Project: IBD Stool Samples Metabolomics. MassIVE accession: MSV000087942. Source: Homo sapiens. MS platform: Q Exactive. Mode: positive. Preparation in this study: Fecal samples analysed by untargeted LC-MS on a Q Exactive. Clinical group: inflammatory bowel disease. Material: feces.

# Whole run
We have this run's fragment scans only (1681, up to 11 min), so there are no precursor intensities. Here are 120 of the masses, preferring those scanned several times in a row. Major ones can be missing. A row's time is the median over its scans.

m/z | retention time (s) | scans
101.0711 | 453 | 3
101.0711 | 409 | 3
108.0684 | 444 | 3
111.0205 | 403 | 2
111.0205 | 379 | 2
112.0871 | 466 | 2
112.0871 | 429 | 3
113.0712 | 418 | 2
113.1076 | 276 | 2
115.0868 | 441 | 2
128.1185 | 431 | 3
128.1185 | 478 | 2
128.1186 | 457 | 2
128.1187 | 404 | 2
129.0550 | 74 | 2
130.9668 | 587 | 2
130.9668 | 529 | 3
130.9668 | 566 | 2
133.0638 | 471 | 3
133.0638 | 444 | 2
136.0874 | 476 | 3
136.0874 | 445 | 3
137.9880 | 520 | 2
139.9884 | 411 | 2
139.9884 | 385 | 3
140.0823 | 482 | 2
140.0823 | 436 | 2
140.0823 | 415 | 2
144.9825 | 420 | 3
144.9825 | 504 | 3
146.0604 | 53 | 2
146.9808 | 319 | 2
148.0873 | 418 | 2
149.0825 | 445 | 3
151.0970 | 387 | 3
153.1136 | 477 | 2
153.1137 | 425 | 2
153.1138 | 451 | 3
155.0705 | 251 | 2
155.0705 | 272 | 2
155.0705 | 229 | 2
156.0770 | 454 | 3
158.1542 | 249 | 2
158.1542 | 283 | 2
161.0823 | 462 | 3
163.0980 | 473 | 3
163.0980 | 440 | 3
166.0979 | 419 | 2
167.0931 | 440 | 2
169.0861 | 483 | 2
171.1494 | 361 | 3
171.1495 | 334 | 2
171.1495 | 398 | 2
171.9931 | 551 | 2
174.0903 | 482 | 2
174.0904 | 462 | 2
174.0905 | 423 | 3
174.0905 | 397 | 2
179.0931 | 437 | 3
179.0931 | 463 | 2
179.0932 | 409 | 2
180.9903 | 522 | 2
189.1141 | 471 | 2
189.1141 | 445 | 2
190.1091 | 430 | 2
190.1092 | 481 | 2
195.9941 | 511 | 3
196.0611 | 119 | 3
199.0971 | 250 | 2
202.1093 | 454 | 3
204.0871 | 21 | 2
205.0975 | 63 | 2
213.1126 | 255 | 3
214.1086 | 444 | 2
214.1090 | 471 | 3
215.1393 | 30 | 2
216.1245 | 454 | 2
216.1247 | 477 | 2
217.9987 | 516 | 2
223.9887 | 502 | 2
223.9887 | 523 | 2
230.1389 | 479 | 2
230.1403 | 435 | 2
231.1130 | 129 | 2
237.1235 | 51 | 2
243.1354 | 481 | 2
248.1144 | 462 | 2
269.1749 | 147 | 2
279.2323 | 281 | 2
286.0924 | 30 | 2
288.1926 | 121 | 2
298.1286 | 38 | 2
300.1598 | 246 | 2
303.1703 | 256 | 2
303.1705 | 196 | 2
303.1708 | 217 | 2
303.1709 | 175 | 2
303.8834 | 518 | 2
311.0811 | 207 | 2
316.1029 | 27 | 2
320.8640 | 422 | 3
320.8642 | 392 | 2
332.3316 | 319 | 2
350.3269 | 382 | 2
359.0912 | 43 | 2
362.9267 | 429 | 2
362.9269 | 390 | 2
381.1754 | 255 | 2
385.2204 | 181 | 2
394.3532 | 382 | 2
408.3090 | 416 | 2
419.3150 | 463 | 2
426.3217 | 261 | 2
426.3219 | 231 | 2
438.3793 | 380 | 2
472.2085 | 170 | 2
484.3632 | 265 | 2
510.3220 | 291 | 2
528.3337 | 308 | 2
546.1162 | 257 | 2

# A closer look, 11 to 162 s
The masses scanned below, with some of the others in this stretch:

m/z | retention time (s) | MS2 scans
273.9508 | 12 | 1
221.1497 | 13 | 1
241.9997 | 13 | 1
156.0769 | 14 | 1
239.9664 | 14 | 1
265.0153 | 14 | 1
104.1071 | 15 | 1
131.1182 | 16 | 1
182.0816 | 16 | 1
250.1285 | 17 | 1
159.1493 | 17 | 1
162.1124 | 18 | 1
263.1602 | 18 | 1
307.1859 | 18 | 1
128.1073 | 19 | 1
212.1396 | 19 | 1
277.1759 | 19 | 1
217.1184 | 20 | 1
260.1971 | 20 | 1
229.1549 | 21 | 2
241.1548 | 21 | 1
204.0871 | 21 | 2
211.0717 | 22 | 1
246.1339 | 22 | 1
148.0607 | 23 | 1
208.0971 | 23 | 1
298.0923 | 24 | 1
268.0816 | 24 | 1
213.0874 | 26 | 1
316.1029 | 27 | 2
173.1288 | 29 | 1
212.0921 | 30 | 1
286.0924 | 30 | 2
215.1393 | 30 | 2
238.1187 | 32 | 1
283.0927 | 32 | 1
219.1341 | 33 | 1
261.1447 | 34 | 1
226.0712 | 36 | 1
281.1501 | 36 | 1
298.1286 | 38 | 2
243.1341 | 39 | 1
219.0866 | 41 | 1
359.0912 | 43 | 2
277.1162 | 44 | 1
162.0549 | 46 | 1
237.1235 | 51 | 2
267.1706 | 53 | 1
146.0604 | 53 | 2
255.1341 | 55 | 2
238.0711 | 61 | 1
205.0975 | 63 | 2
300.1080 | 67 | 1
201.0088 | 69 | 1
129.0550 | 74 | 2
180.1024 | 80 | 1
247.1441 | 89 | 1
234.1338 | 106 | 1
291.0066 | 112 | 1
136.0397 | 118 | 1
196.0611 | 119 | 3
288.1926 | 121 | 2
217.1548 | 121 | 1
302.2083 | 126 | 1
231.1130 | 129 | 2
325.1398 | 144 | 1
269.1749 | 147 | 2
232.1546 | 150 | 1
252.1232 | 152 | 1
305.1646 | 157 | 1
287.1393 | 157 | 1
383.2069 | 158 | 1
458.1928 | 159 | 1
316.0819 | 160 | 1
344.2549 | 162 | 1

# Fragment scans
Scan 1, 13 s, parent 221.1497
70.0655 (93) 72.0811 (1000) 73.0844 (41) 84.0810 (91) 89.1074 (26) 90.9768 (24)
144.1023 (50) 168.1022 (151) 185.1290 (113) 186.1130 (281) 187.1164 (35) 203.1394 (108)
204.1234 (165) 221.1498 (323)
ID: Ion C9H21N2O4+, likely [M+H]+ of C9H20N2O4; structure open. Class: Organooxygen compounds.
Structure candidates for C9H20N2O4 [M+H]+, most likely first:
  0.18 NCCCCNCC(=O)C(O)C(O)CO (in silico)
  0.07 2-(4-aminobutylamino)oxane-3,4,5-triol, NCCCCNC1OCC(O)C(O)C1O
  0.75 none of these
Assigned peaks:
  221.1498: C9H21N2O4+ (precursor)
  204.1234: C9H18NO4+ loss of NH3
  203.1394: C9H19N2O3+ loss of H2O
  186.1130: C9H16NO3+ loss of H2O + NH3
  185.1290: C9H17N2O2+ loss of 2 H2O
  168.1022: C9H14NO2+ loss of 2 H2O + NH3
  144.1023: C7H14NO2+ loss of C2H7NO2
  84.0810: C5H10N+ loss of C4H11NO4
  72.0811: C4H10N+ loss of C5H11NO4
  70.0655: C4H8N+ loss of C5H13NO4

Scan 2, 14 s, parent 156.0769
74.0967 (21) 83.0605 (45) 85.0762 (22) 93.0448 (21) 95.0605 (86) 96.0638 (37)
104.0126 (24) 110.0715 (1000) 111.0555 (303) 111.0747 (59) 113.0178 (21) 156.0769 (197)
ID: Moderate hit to histidine, C(=O)(O)C(N)Cc1cnc[nH]1; C6H9N3O2 as [M+H]+. The formula is firmer than the structure. Class: Carboxylic acids and derivatives.
Assigned peaks:
  156.0769: C6H10N3O2+ (precursor)
  110.0715: C5H8N3+ loss of CH2O2
  95.0605: C5H7N2+ loss of CH3NO2
  93.0448: C5H5N2+ loss of CH5NO2
  83.0605: C4H7N2+ loss of C2H3NO2

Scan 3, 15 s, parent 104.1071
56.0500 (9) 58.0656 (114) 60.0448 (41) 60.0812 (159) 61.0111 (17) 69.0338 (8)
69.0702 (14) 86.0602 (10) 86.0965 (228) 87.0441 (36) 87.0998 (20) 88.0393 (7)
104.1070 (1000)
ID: The ion is C5H14NO+.
Assigned peaks:
  104.1070: C5H14NO+ (precursor)
  86.0965: C5H12N+ loss of H2O
  69.0702: C5H9+ loss of H2O + NH3
  60.0812: C3H10N+ loss of C2H4O
  60.0448: C2H6NO+ loss of C3H8
  58.0656: C3H8N+ loss of C2H6O

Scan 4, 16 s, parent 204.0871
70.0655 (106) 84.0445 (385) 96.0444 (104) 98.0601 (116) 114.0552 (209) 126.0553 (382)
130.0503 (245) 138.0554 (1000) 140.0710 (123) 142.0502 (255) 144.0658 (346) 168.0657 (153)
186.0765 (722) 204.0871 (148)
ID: Ion C8H14NO5+, likely [M+H]+ of C8H13NO5; structure open. Class: Carboxylic acids and derivatives.
Assigned peaks:
  204.0871: C8H14NO5+ (precursor)
  186.0765: C8H12NO4+ loss of H2O
  168.0657: C8H10NO3+ loss of 2 H2O
  144.0658: C6H10NO3+ loss of C2H4O2
  142.0502: C6H8NO3+ loss of C2H6O2
  140.0710: C7H10NO2+ loss of CH2O2 + H2O
  138.0554: C7H8NO2+
  130.0503: C5H8NO3+ loss of C3H6O2
  126.0553: C6H8NO2+ loss of C2H6O3
  114.0552: C5H8NO2+ loss of C3H6O3
  98.0601: C5H8NO+ loss of C3H6O4
  96.0444: C5H6NO+ loss of C3H8O4
  84.0445: C4H6NO+ loss of C4H8O4
  70.0655: C4H8N+ loss of C4H6O5

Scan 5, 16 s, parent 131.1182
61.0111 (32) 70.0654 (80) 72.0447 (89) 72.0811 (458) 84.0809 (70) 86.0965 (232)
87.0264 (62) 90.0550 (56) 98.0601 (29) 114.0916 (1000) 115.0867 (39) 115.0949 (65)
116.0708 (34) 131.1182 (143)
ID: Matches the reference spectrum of N-acetylputrescine. Formula C6H14N2O, ion [M+H]+, structure CC(=O)NCCCCN. Class: Carboximidic acids and derivatives.
Assigned peaks:
  131.1182: C6H15N2O+ (precursor)
  115.0867: C5H11N2O+ loss of CH4
  114.0916: C6H12NO+ loss of NH3
  86.0965: C5H12N+ loss of CH3NO
  84.0809: C5H10N+ loss of CH5NO
  72.0811: C4H10N+ from *CCCCN
  72.0447: C3H6NO+ loss of C3H9N

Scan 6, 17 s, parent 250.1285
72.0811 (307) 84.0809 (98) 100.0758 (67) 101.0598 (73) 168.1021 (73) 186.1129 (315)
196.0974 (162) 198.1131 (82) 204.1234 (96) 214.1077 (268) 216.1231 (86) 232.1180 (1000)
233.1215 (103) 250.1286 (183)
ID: Ion C10H20NO6+, likely [M+H]+ of C10H19NO6; structure open.
Structure candidates for C10H19NO6 [M+H]+, most likely first:
  0.12 CC(C)C(NCC1(O)OCC(O)C1O)C(=O)O (in silico)
  0.08 CC(C)C(NCC(=O)C(O)C(O)CO)C(=O)O
  0.80 none of these
Assigned peaks:
  250.1286: C10H20NO6+ (precursor)
  232.1180: C10H18NO5+ loss of H2O
  214.1077: C10H16NO4+ loss of 2 H2O
  204.1234: C9H18NO4+ loss of CH2O2
  196.0974: C10H14NO3+ loss of 3 H2O
  186.1129: C9H16NO3+ loss of CH2O2 + H2O
  168.1021: C9H14NO2+
  101.0598: C5H9O2+ loss of C5H11NO4
  100.0758: C5H10NO+ loss of C5H10O5
  84.0809: C5H10N+ loss of C5H10O6
  72.0811: C4H10N+ loss of C6H10O6

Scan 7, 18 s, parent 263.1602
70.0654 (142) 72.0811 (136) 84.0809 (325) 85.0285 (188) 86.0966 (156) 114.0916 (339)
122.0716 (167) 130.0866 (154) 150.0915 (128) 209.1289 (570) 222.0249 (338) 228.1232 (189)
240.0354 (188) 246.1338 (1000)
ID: Ion C11H23N2O5+, likely [M+H]+ of C11H22N2O5; structure open.
Assigned peaks:
  246.1338: C11H20NO5+ loss of NH3
  228.1232: C11H18NO4+ loss of H2O + NH3
  209.1289: C11H17N2O2+ loss of 3 H2O
  150.0915: C9H12NO+
  130.0866: C6H12NO2+ loss of C5H11NO3
  114.0916: C6H12NO+ loss of C5H11NO4
  86.0966: C5H12N+ loss of C6H11NO5
  85.0285: C4H5O2+ loss of C7H18N2O3
  84.0809: C5H10N+ loss of C6H13NO5
  72.0811: C4H10N+ loss of C7H13NO5
  70.0654: C4H8N+ loss of C7H15NO5

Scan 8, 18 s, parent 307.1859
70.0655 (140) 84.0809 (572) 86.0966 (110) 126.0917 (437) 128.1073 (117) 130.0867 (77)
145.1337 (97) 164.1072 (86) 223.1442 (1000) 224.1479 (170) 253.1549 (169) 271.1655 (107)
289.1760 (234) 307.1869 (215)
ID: Ion C13H27N2O6+, likely [M+H]+ of C13H26N2O6; structure open. Class: Organooxygen compounds.
Structure candidates for C13H26N2O6 [M+H]+, most likely first:
  0.22 CC(=O)NCCCCCNCC(=O)C(O)C(O)C(O)CO (in silico)
  0.78 none of these
Assigned peaks:
  307.1869: C13H27N2O6+ (precursor)
  289.1760: C13H25N2O5+ loss of H2O
  271.1655: C13H23N2O4+ loss of 2 H2O
  253.1549: C13H21N2O3+ loss of 3 H2O
  223.1442: C12H19N2O2+
  164.1072: C10H14NO+
  145.1337: C7H17N2O+ loss of C6H10O5
  130.0867: C6H12NO2+ loss of C7H15NO4
  128.1073: C7H14NO+ loss of C6H13NO5
  126.0917: C7H12NO+ loss of C6H15NO5
  86.0966: C5H12N+
  84.0809: C5H10N+
  70.0655: C4H8N+

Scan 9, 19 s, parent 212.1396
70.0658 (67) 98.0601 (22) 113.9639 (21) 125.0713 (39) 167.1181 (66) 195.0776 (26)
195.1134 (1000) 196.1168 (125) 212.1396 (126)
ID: The ion is C10H18N3O2+. Class: Carboxylic acids and derivatives.
Assigned peaks:
  212.1396: C10H18N3O2+ (precursor)
  195.1134: C10H15N2O2+ loss of NH3
  167.1181: C9H15N2O+ loss of CH3NO
  70.0658: C4H8N+ loss of C6H10N2O2

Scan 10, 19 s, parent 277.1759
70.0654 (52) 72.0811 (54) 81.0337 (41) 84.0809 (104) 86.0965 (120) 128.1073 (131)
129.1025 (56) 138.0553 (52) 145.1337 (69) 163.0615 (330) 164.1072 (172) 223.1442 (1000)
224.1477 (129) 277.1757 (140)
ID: Ion C12H25N2O5+, likely [M+H]+ of C12H24N2O5; structure open. Class: Organooxygen compounds.
Structure candidates for C12H24N2O5 [M+H]+, most likely first:
  0.15 CC(=O)NCCCCCNCC(=O)C(O)C(O)CO (in silico)
  0.05 CC(=O)NCCCCCNCC1(O)OCC(O)C1O (in silico)
  0.80 none of these
Assigned peaks:
  277.1757: C12H25N2O5+ (precursor)
  223.1442: C12H19N2O2+ loss of 3 H2O
  164.1072: C10H14NO+
  145.1337: C7H17N2O+ loss of C5H8O4
  138.0553: C7H8NO2+
  129.1025: C6H13N2O+ loss of C6H12O4
  128.1073: C7H14NO+ loss of C5H11NO4
  86.0965: C5H12N+ loss of C7H13NO5
  84.0809: C5H10N+ loss of C7H15NO5
  81.0337: C5H5O+
  72.0811: C4H10N+
  70.0654: C4H8N+

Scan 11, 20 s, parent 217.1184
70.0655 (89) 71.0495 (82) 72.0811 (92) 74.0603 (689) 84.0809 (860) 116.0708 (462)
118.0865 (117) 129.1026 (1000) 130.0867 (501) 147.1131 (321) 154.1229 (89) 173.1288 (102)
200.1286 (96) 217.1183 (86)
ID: Ion C9H17N2O4+, likely [M+H]+ of C9H16N2O4; structure open. Class: Carboxylic acids and derivatives.
Assigned peaks:
  217.1183: C9H17N2O4+ (precursor)
  173.1288: C8H17N2O2+ loss of CO2
  147.1131: C6H15N2O2+ loss of C3H2O2
  130.0867: C6H12NO2+ loss of C3H5NO2
  129.1026: C6H13N2O+ loss of C3H4O3
  118.0865: C5H12NO2+ loss of C4H5NO2
  116.0708: C5H10NO2+ loss of C4H7NO2
  84.0809: C5H10N+ loss of C4H7NO4
  74.0603: C3H8NO+ loss of C6H9NO3
  72.0811: C4H10N+ loss of C5H7NO4
  71.0495: C4H7O+ loss of C5H10N2O3
  70.0655: C4H8N+ loss of C5H9NO4

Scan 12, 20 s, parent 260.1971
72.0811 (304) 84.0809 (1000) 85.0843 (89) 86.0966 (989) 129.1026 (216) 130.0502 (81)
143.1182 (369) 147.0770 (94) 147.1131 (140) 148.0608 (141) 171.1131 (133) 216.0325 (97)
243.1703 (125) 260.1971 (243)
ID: Ion C12H26N3O3+, likely [M+H]+ of C12H25N3O3; structure open. Class: Carboxylic acids and derivatives.
Structure candidates for C12H25N3O3 [M+H]+, most likely first:
  0.17 isoleucyl-lysine, CCC(C)C(N)C(=O)NC(CCCCN)C(=O)O
  0.10 leucyllysine, CC(C)CC(N)C(=O)NC(CCCCN)C(=O)O
  0.04 H-Lys-Leu-OH, CC(C)CC(NC(=O)C(N)CCCCN)C(=O)O
  0.04 Lysyl-Isoleucine, CCC(C)C(NC(=O)C(N)CCCCN)C(=O)O
  0.65 none of these
Assigned peaks:
  260.1971: C12H26N3O3+ (precursor)
  243.1703: C12H23N2O3+ loss of NH3
  171.1131: C8H15N2O2+ loss of C4H11NO
  147.1131: C6H15N2O2+ loss of C6H11NO
  147.0770: C5H11N2O3+ loss of C7H15N
  143.1182: C7H15N2O+ loss of C5H11NO2
  130.0502: C5H8NO3+ loss of C7H18N2
  129.1026: C6H13N2O+ loss of C6H13NO2
  86.0966: C5H12N+ loss of C7H14N2O3
  84.0809: C5H10N+ loss of C7H16N2O3
  72.0811: C4H10N+ loss of C8H16N2O3

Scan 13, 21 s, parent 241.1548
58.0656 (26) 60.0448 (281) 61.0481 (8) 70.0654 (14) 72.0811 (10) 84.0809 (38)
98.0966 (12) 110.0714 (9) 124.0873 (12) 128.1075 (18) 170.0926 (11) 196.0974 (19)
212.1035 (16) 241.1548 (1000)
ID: The ion is C12H21N2O3+.
Assigned peaks:
  241.1548: C12H21N2O3+ (precursor)
  196.0974: C10H14NO3+ loss of C2H7N
  128.1075: C7H14NO+ loss of C5H7NO2
  98.0966: C6H12N+ loss of C6H9NO3
  84.0809: C5H10N+ loss of C7H11NO3
  70.0654: C4H8N+ loss of C8H13NO3
  60.0448: C2H6NO+ loss of C10H15NO2
  58.0656: C3H8N+ loss of C9H13NO3

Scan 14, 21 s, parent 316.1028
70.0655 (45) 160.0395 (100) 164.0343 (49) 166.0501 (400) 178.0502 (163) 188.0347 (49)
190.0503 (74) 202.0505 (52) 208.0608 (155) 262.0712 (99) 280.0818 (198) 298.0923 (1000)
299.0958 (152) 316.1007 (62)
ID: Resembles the [M+H]+ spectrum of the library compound (O=C(O)c1ccc(O)c(NCC(O)C(O)C(O)CO)c1, m/z 288.1078); the precursor differs by +CO. Likely C13H17NO8, observed as [M+H]+. Treat the relationship as a lead only.
Assigned peaks:
  316.1007: C13H18NO8+ (precursor)
  298.0923: C13H16NO7+ loss of H2O
  280.0818: C13H14NO6+ loss of 2 H2O
  262.0712: C13H12NO5+ loss of 3 H2O
  208.0608: C10H10NO4+ loss of C3H8O4
  202.0505: C11H8NO3+
  190.0503: C10H8NO3+
  178.0502: C9H8NO3+ loss of C4H10O5
  166.0501: C8H8NO3+ loss of C5H10O5
  164.0343: C8H6NO3+ loss of C5H12O5

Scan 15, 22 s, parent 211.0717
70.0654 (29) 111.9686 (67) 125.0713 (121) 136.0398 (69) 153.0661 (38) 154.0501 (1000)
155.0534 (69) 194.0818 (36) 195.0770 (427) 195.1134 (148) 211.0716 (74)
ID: Ion C9H11N2O4+, likely [M+H]+ of C9H10N2O4; structure open.
Structure candidates for C9H10N2O4 [M+H]+, most likely first:
  0.08 3-[(2-aminoacetyl)amino]-4-hydroxybenzoic acid, NCC(=O)Nc1cc(C(=O)O)ccc1O
  0.03 5-[(2-aminoacetyl)amino]-2-hydroxybenzoic acid, NCC(=O)Nc1ccc(O)c(C(=O)O)c1
  0.89 none of these
Assigned peaks:
  211.0716: C9H11N2O4+ (precursor)
  154.0501: C7H8NO3+ loss of C2H3NO
  136.0398: C7H6NO2+ loss of C2H5NO2
  125.0713: C6H9N2O+ loss of C3H2O3

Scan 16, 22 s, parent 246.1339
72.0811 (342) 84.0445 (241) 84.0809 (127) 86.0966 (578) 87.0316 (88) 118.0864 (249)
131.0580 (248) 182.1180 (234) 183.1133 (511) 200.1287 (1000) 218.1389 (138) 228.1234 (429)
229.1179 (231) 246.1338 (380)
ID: Elutes with scan 7, and the two masses fit one molecule, C11H22N2O5, as [M+H]+ there and [M+H-NH3]+ here. That would make the ion C11H20NO5+.
Assigned peaks:
  246.1338: C11H20NO5+ (precursor)
  228.1234: C11H18NO4+ loss of H2O
  218.1389: C10H20NO4+ loss of CO
  200.1287: C10H18NO3+ loss of CH2O2
  182.1180: C10H16NO2+ loss of CH2O2 + H2O
  118.0864: C5H12NO2+ loss of C6H8O3
  86.0966: C5H12N+ loss of C6H8O5
  84.0809: C5H10N+ loss of C6H10O5
  84.0445: C4H6NO+ loss of C7H14O4
  72.0811: C4H10N+ loss of C7H10O5

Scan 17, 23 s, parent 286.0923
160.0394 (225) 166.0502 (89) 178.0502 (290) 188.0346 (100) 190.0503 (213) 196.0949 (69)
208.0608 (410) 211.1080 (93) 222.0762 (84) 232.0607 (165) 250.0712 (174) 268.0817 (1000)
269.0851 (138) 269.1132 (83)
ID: Ion C12H16NO7+, likely [M+H]+ of C12H15NO7; structure open.
Assigned peaks:
  268.0817: C12H14NO6+ loss of H2O
  250.0712: C12H12NO5+ loss of 2 H2O
  232.0607: C12H10NO4+ loss of 3 H2O
  222.0762: C11H12NO4+ loss of CH2O2 + H2O
  208.0608: C10H10NO4+ loss of C2H6O3
  190.0503: C10H8NO3+
  188.0346: C10H6NO3+
  178.0502: C9H8NO3+ loss of C3H8O4
  166.0502: C8H8NO3+ loss of C4H8O4
  160.0394: C9H6NO2+

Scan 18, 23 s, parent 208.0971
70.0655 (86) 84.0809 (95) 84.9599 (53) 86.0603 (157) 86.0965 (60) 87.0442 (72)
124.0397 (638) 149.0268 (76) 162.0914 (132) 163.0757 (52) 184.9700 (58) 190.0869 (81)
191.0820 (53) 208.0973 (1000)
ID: Ion C11H14NO3+, likely [M+H]+ of C11H13NO3; structure open.
Structure candidates for C11H13NO3 [M+H]+, most likely first:
  0.41 thurfyl nicotinate, O=C(OCC1CCCO1)c1cccnc1
  0.59 none of these
Assigned peaks:
  208.0973: C11H14NO3+ (precursor)
  190.0869: C11H12NO2+ loss of H2O
  163.0757: C10H11O2+ loss of CH3NO
  162.0914: C10H12NO+ loss of CH2O2
  124.0397: C6H6NO2+ loss of C5H8O
  87.0442: C4H7O2+ loss of C7H7NO
  86.0603: C4H8NO+ loss of C7H6O2
  84.0809: C5H10N+ loss of C6H4O3
  70.0655: C4H8N+ loss of C7H6O3

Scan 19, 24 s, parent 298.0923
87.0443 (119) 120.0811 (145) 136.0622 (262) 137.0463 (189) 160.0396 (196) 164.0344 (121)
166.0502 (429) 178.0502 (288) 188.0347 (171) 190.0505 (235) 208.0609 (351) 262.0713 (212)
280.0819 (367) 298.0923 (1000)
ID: Appears at about the same time as scan 14, and together they fit one molecule, C13H17NO8, as [M+H]+ there and [M+H-H2O]+ here. So this ion is probably C13H16NO7+.
Assigned peaks:
  298.0923: C13H16NO7+ (precursor)
  280.0819: C13H14NO6+ loss of H2O
  262.0713: C13H12NO5+ loss of 2 H2O
  208.0609: C10H10NO4+ loss of C3H6O3
  190.0505: C10H8NO3+ loss of C3H8O4
  188.0347: C10H6NO3+
  178.0502: C9H8NO3+ loss of C4H8O4
  166.0502: C8H8NO3+ loss of C5H8O4
  164.0344: C8H6NO3+ loss of C5H10O4
  160.0396: C9H6NO2+ loss of C4H10O5
  120.0811: C8H10N+ loss of C5H6O7
  87.0443: C4H7O2+

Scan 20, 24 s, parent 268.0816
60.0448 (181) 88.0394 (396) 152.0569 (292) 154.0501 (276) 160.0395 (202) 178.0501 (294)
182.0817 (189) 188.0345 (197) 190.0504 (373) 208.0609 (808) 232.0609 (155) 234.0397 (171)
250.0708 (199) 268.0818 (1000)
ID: Ion formula probably C12H14NO6+.
Assigned peaks:
  268.0818: C12H14NO6+ (precursor)
  250.0708: C12H12NO5+ loss of H2O
  234.0397: C11H8NO5+
  232.0609: C12H10NO4+ loss of 2 H2O
  208.0609: C10H10NO4+ loss of C2H4O2
  190.0504: C10H8NO3+ loss of C2H6O3
  188.0345: C10H6NO3+
  182.0817: C9H12NO3+ loss of C3H2O3
  178.0501: C9H8NO3+ loss of C3H6O3
  160.0395: C9H6NO2+ loss of C3H8O4
  154.0501: C7H8NO3+ loss of C5H6O3
  88.0394: C3H6NO2+ loss of C9H8O4
  60.0448: C2H6NO+

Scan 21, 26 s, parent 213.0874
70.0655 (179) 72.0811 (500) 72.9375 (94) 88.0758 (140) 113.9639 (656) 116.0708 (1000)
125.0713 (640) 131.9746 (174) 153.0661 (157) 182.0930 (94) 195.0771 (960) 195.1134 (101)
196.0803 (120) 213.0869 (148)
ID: Ion C9H13N2O4+, likely [M+H]+ of C9H12N2O4; structure open.
Structure candidates for C9H12N2O4 [M+H]+, most likely first:
  0.18 O=C(O)CC1NC(=O)C2CCCN2C1=O
  0.82 none of these
Assigned peaks:
  213.0869: C9H13N2O4+ (precursor)
  195.0771: C9H11N2O3+ loss of H2O
  153.0661: C7H9N2O2+ loss of C2H4O2
  125.0713: C6H9N2O+ loss of C3H4O3
  116.0708: C5H10NO2+ loss of C4H3NO2
  88.0758: C4H10NO+ loss of C5H3NO3
  72.0811: C4H10N+ loss of C5H3NO4
  70.0655: C4H8N+ loss of C5H5NO4

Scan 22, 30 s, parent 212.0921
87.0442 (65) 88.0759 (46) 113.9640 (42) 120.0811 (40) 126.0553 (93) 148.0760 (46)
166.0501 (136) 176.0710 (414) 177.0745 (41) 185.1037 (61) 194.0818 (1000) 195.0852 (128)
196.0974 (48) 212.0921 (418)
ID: The ion is C10H14NO4+. Class: Benzene and substituted derivatives.
Assigned peaks:
  212.0921: C10H14NO4+ (precursor)
  194.0818: C10H12NO3+ loss of H2O
  176.0710: C10H10NO2+ loss of 2 H2O
  166.0501: C8H8NO3+ loss of C2H6O
  148.0760: C9H10NO+ loss of CH2O2 + H2O
  126.0553: C6H8NO2+ loss of C4H6O2
  88.0759: C4H10NO+ loss of C6H4O3
  87.0442: C4H7O2+ loss of C6H7NO2

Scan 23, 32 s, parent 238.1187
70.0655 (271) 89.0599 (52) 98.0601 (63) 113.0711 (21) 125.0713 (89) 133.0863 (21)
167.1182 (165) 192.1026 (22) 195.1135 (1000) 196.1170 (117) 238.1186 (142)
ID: The ion is C11H16N3O3+.
Assigned peaks:
  238.1186: C11H16N3O3+ (precursor)
  195.1135: C10H15N2O2+ loss of HNCO
  167.1182: C9H15N2O+ loss of C2HNO2
  125.0713: C6H9N2O+ loss of C5H7NO2
  98.0601: C5H8NO+ loss of C6H8N2O2
  70.0655: C4H8N+ loss of C7H8N2O3

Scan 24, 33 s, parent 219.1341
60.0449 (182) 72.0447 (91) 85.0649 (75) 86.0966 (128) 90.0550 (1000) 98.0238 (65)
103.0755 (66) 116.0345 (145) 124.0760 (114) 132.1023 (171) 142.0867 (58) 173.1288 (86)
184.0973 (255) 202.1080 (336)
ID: Ion C9H19N2O4+, likely [M+H]+ of C9H18N2O4; structure open. Class: Carboxylic acids and derivatives.
Structure candidates for C9H18N2O4 [M+H]+, most likely first:
  0.47 Pantothenamide, CC(C)(CO)C(O)C(=O)NCCC(N)=O
  0.04 CC(C)(CN)C(O)C(=O)NCCC(=O)O
  0.49 none of these
Assigned peaks:
  202.1080: C9H16NO4+ loss of NH3
  184.0973: C9H14NO3+ loss of H2O + NH3
  173.1288: C8H17N2O2+ loss of CH2O2
  142.0867: C7H12NO2+ loss of C2H7NO2
  132.1023: C6H14NO2+ loss of C3H5NO2
  124.0760: C7H10NO+
  116.0345: C4H6NO3+ loss of C5H13NO
  103.0755: C5H11O2+ loss of C4H8N2O2
  98.0238: C4H4NO2+
  90.0550: C3H8NO2+ loss of C6H11NO2
  86.0966: C5H12N+ loss of C4H7NO4
  85.0649: C5H9O+ loss of C4H10N2O3
  72.0447: C3H6NO+ loss of C6H13NO3
  60.0449: C2H6NO+ loss of C7H13NO3

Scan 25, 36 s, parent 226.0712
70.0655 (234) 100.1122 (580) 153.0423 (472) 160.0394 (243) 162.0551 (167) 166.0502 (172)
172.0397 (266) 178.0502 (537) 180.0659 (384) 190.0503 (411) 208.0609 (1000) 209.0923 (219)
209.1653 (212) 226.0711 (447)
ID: Ion C10H12NO5+, likely [M+H]+ of C10H11NO5; structure open.
Structure candidates for C10H11NO5 [M+H]+, most likely first:
  0.10 CC(Nc1cc(C(=O)O)ccc1O)C(=O)O
  0.07 CC(Nc1c(O)cccc1C(=O)O)C(=O)O
  0.83 none of these
Assigned peaks:
  226.0711: C10H12NO5+ (precursor)
  208.0609: C10H10NO4+ loss of H2O
  190.0503: C10H8NO3+ loss of 2 H2O
  180.0659: C9H10NO3+ loss of CH2O2
  178.0502: C9H8NO3+ loss of CH4O2
  172.0397: C10H6NO2+ loss of 3 H2O
  166.0502: C8H8NO3+ loss of C2H4O2
  162.0551: C9H8NO2+ loss of CH2O2 + H2O
  160.0394: C9H6NO2+
  153.0423: C7H7NO3+•
  70.0655: C4H8N+ loss of C6H4O5

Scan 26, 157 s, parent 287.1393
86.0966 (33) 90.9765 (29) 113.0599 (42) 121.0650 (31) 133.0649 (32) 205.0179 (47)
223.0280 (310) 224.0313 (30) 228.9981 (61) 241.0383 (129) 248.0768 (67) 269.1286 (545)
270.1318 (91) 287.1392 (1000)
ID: Ion C16H19N2O3+, likely [M+H]+ of C16H18N2O3; structure open.

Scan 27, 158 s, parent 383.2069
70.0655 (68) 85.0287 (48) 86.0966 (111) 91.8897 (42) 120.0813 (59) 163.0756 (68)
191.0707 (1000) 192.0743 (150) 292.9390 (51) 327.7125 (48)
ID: Small ions: 120.0813 C8H10N+, 86.0966 C5H12N+, 70.0655 C4H8N+.

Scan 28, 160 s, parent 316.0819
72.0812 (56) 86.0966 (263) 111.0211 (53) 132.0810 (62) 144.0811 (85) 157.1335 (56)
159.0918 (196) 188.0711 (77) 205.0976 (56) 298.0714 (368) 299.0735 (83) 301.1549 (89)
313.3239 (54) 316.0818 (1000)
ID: Mass differences fit H2O to 298.0714. Small ions: 144.0811 C10H10N+, 132.0810 C9H10N+, 86.0966 C5H12N+, 72.0812 C4H10N+. Often a marker: 86.0966 (leucine or isoleucine immonium); isomers are possible.

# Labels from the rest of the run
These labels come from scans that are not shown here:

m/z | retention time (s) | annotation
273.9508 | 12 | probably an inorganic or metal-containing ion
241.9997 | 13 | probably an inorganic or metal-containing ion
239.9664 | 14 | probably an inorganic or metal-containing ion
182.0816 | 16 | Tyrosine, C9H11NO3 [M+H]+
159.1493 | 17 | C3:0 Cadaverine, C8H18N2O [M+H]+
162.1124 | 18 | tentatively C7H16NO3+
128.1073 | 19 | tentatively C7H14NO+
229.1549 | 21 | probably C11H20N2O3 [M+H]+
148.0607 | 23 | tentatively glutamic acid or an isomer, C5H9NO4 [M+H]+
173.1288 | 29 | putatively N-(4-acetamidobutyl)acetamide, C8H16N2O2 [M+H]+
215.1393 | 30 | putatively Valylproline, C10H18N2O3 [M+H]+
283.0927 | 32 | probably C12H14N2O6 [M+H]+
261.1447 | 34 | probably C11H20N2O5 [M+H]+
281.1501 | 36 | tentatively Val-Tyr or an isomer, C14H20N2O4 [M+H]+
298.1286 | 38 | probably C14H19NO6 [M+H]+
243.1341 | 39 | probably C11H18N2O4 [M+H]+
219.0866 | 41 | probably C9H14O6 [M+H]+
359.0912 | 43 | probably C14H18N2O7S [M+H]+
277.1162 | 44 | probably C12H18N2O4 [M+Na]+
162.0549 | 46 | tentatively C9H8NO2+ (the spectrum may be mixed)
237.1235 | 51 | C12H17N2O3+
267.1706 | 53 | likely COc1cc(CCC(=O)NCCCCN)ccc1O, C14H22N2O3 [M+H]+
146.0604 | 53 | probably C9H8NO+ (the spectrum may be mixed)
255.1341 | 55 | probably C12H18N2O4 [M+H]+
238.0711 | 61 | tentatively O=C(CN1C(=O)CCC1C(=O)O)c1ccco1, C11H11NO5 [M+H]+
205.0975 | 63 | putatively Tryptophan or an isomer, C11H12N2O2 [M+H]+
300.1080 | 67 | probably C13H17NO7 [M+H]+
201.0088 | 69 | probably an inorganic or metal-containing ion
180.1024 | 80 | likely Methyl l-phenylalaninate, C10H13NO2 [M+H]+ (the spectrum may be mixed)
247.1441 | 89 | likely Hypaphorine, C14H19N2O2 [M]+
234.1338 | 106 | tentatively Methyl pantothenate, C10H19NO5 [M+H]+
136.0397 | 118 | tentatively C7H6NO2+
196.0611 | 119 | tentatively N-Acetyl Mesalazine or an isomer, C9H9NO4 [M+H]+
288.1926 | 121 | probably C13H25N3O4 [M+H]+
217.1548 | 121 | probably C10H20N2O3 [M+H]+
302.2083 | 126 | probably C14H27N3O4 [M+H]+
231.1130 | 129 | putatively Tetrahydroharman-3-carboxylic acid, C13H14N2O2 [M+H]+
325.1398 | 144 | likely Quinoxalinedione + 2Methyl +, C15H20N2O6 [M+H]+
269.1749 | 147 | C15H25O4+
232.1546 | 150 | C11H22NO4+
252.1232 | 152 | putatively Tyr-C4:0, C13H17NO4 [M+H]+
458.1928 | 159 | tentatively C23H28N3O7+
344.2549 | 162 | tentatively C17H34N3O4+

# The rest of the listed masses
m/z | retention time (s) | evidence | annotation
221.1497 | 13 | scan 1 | probably C9H20N2O4 [M+H]+
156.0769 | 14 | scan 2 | tentatively histidine or an isomer, C6H9N3O2 [M+H]+
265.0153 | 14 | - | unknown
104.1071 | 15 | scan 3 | C5H14NO+
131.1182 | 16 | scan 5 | putatively N-acetylputrescine, C6H14N2O [M+H]+
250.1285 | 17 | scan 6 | probably C10H19NO6 [M+H]+
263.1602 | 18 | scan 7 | probably C11H22N2O5 [M+H]+
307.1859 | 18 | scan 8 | probably C13H26N2O6 [M+H]+
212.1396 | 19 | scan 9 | C10H18N3O2+
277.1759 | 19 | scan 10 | probably C12H24N2O5 [M+H]+
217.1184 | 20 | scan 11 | probably C9H16N2O4 [M+H]+
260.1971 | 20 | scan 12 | probably C12H25N3O3 [M+H]+
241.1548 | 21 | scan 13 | C12H21N2O3+
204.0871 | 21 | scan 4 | probably C8H13NO5 [M+H]+
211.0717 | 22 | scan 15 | probably C9H10N2O4 [M+H]+
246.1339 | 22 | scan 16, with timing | probably [M+H-NH3]+ of the molecule that gives 263.1602 (C11H22N2O5)
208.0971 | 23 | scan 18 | probably C11H13NO3 [M+H]+
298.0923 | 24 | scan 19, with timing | probably [M+H-H2O]+ of the molecule that gives 316.1029 (C13H17NO8)
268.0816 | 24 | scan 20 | tentatively C12H14NO6+
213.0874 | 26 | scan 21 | probably C9H12N2O4 [M+H]+
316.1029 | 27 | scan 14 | probably C13H17NO8 [M+H]+
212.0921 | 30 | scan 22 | C10H14NO4+
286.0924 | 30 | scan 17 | probably C12H15NO7 [M+H]+
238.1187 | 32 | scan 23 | C11H16N3O3+
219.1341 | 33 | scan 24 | probably C9H18N2O4 [M+H]+
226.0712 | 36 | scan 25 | probably C10H11NO5 [M+H]+
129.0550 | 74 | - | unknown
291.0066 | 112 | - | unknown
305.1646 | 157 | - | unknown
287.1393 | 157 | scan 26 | probably C16H18N2O3 [M+H]+
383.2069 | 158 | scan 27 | unknown
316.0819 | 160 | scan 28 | unknown

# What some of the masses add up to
- At 18 s, 2 masses probably come from one molecule, C11H22N2O5: 263.1602 [M+H]+ and 246.1339 [M+H-NH3]+.
- At 27 s, 2 masses probably come from one molecule, C13H17NO8: 316.1029 [M+H]+ and 298.0923 [M+H-H2O]+.